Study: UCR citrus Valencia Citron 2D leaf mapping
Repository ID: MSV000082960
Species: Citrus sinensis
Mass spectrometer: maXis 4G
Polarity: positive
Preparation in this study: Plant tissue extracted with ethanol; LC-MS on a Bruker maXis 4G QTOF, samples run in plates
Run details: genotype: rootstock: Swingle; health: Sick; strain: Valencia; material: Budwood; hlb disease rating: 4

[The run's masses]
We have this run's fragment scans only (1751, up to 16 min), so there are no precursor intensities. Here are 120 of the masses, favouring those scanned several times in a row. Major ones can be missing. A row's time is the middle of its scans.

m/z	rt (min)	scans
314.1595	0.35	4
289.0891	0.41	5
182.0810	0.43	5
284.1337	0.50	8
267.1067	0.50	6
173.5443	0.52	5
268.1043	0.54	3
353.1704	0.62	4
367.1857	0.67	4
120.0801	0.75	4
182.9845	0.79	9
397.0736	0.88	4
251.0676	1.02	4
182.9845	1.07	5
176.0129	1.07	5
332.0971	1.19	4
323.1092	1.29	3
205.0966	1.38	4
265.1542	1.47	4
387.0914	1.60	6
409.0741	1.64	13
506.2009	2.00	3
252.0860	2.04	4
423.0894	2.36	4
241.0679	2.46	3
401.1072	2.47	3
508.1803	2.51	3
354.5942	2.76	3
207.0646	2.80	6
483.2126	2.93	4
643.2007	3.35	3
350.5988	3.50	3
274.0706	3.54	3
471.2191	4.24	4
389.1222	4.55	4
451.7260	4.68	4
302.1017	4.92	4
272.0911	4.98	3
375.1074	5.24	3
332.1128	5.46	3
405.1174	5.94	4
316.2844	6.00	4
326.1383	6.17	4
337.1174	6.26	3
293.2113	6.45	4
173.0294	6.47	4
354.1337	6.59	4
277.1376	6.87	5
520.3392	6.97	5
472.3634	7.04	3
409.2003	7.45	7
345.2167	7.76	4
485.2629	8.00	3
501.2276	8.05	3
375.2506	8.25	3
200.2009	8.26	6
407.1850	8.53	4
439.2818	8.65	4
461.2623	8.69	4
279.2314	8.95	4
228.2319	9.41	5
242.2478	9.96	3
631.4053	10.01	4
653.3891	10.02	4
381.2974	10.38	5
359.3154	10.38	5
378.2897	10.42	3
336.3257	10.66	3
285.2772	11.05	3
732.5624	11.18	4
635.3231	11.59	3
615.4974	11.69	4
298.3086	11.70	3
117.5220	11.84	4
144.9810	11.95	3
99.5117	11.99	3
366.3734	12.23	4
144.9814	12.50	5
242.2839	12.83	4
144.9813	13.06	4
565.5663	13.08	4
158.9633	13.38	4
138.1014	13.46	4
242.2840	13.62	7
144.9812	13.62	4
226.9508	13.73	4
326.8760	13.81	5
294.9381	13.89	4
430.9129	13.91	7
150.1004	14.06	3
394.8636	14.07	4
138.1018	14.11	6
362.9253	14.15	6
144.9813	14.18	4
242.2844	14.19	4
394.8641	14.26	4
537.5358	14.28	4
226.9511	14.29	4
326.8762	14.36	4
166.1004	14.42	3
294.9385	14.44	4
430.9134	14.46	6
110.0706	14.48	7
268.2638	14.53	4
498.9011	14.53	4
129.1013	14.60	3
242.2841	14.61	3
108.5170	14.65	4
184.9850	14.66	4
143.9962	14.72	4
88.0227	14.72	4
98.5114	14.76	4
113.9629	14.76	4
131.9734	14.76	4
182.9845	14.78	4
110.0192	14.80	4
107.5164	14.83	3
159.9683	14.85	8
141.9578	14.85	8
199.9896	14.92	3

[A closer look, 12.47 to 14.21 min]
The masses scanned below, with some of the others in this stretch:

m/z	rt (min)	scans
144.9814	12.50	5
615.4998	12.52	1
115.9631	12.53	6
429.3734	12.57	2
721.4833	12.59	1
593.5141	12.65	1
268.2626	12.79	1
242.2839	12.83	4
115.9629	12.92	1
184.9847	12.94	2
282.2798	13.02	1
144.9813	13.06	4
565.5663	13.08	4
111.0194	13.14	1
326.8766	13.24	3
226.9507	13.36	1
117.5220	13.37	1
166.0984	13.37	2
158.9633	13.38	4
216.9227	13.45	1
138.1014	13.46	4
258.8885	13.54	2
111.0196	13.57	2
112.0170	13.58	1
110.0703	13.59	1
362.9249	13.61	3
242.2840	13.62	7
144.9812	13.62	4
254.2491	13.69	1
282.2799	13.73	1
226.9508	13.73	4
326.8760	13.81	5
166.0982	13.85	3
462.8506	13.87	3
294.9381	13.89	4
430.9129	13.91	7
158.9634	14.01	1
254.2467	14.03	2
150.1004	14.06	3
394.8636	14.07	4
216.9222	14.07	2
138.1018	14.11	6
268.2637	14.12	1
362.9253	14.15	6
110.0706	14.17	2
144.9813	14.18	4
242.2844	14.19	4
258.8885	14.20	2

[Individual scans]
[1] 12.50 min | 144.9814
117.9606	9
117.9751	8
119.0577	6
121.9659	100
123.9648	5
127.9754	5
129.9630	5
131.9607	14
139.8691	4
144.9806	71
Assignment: Reads as inorganic or metal-containing ion. Estimated probability 0.80.

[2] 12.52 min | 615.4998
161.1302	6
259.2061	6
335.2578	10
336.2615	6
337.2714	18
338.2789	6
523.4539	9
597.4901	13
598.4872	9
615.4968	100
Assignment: Best ion formula, uncertain: C39H67O5+.
Assigned peaks: 259.2061 C18H27O+; 335.2578 C21H35O3+; 337.2714 C21H37O3+; 523.4539 C36H59O2+ (loss of C3H8O3); 597.4901 C39H65O4+ (loss of H2O); 615.4968 C39H67O5+ (precursor)

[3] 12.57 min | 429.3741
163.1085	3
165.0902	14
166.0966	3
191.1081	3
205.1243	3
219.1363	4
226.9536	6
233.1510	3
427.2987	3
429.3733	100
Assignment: The ion is C29H49O2+. This scan alone may not settle the call.

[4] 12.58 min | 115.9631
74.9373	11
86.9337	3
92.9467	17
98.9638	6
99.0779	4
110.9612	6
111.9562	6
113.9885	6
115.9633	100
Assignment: Reads as inorganic or metal-containing ion. Estimated probability 0.80.

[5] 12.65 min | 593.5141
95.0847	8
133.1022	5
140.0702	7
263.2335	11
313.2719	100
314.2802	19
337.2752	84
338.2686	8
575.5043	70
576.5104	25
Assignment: Best ion formula, uncertain: C37H69O5+.
Assigned peaks: 95.0847 C7H11+; 133.1022 C10H13+; 313.2719 C19H37O3+; 337.2752 C21H37O3+; 575.5043 C37H67O4+ (loss of H2O)

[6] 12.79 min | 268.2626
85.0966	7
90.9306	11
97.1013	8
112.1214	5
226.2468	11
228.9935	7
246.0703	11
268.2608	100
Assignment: Best ion formula, uncertain: C17H34NO+. This scan alone may not settle the call.

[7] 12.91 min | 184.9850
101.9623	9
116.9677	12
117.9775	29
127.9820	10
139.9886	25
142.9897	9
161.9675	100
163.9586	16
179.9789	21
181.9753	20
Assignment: Reads as inorganic or metal-containing ion. Estimated probability 0.80.

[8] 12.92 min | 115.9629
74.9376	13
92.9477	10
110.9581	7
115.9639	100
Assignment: Reads as inorganic or metal-containing ion. Estimated probability 0.80.

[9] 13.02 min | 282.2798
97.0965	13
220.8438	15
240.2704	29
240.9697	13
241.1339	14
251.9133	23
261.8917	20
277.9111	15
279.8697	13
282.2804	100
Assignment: Best ion formula, uncertain: C18H36NO+. Possibly formed in the source. Some main peaks are unassigned, so the spectrum may be mixed.

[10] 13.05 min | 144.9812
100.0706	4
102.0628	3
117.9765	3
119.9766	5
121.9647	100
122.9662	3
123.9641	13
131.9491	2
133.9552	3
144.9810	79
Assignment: Reads as inorganic or metal-containing ion. Estimated probability 0.80.

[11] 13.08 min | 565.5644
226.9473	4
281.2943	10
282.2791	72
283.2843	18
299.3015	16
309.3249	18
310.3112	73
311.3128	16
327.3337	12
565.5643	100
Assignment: Likely N-[2-(hexadecanoylamino)ethyl]octadecanamide, CCCCCCCCCCCCCCCCCC(=O)NCCNC(=O)CCCCCCCCCCCCCCC or a close isomer (C36H72N2O2, [M+H]+). Estimated probability 0.72.
Assigned peaks: 281.2943 C18H37N2+; 282.2791 C18H36NO+; 309.3249 C20H41N2+; 310.3112 C20H40NO+; 327.3337 C20H43N2O+; 565.5643 C36H73N2O2+ (precursor)

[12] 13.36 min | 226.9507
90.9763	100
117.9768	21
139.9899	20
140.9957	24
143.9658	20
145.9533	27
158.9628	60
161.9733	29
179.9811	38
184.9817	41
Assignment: Reads as salt cluster ion. This scan alone may not settle the call. Estimated probability 0.78.

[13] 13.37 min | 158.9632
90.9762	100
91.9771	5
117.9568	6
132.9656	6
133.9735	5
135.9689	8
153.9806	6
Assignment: Reads as salt cluster ion. Estimated probability 0.80.

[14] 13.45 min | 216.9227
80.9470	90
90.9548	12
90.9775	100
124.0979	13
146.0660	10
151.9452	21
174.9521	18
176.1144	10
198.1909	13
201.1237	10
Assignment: Reads as inorganic or metal-containing ion. This scan alone may not settle the call. Estimated probability 0.78.

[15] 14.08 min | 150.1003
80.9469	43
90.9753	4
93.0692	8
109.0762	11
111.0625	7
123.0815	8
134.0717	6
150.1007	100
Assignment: Unassigned.

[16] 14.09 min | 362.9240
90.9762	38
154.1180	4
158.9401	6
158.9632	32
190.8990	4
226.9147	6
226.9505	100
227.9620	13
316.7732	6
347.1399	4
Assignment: Reads as salt cluster ion. Estimated probability 0.80.

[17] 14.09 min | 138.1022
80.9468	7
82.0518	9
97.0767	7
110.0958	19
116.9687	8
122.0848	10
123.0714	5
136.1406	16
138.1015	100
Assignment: Best ion formula, uncertain: C7H12N3+.

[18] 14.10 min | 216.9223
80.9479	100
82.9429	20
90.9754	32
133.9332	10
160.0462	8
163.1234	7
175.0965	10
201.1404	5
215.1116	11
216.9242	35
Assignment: Reads as salt cluster ion (C2O2ClF3Na3+). This scan alone may not settle the call. Estimated probability 0.95.

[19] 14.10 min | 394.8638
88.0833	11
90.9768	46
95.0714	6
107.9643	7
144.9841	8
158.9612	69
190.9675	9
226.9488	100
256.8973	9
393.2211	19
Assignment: Reads as inorganic or metal-containing ion. Estimated probability 0.80.

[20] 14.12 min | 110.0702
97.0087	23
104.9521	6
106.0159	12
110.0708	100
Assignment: The ion is C5H8N3+. This scan alone may not settle the call.

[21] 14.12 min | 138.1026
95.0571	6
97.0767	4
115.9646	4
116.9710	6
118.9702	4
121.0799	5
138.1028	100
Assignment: Best ion formula, uncertain: C7H12N3+.

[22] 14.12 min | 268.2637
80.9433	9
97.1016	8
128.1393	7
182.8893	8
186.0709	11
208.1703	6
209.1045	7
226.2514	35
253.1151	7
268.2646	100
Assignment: The ion is C17H34NO+. This scan alone may not settle the call.

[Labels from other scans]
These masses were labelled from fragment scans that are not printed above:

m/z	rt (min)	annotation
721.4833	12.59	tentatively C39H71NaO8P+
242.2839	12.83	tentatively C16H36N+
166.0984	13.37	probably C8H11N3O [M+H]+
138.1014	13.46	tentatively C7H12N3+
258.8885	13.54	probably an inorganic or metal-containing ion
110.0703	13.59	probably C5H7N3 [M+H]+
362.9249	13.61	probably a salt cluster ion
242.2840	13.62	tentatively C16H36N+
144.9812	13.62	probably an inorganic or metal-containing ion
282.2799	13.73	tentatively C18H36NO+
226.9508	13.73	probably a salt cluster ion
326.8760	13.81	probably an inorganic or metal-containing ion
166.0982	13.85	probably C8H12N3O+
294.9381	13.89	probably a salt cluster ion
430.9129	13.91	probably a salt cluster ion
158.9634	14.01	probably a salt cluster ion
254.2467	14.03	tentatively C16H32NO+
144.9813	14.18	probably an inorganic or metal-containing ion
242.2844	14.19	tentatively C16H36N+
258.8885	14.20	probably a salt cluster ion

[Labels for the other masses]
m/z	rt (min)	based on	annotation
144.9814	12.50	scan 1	probably an inorganic or metal-containing ion
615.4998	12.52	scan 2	tentatively C39H67O5+
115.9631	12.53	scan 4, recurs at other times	probably an inorganic or metal-containing ion (perhaps background, or a peak's tail)
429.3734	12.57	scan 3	probably C29H49O2+
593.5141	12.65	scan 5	tentatively C37H69O5+
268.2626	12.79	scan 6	tentatively C17H34NO+
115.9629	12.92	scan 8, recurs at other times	probably an inorganic or metal-containing ion (perhaps background, or a peak's tail)
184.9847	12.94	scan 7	probably an inorganic or metal-containing ion
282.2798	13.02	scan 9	tentatively C18H36NO+ (the spectrum may be mixed)
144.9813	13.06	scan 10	probably an inorganic or metal-containing ion
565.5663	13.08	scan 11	likely N-[2-(hexadecanoylamino)ethyl]octadecanamide or an isomer, C36H72N2O2 [M+H]+, usually a lab contaminant
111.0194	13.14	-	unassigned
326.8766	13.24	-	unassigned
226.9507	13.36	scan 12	probably a salt cluster ion
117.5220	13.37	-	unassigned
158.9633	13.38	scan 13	probably a salt cluster ion
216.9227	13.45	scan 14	probably an inorganic or metal-containing ion
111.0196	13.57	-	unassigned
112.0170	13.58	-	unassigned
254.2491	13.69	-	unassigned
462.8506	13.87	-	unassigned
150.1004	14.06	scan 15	unassigned
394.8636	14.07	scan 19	probably an inorganic or metal-containing ion
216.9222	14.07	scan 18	probably a salt cluster ion
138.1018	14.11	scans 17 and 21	tentatively C7H12N3+
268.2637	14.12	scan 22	probably C17H34NO+
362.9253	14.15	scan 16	probably a salt cluster ion
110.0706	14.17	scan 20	probably C5H8N3+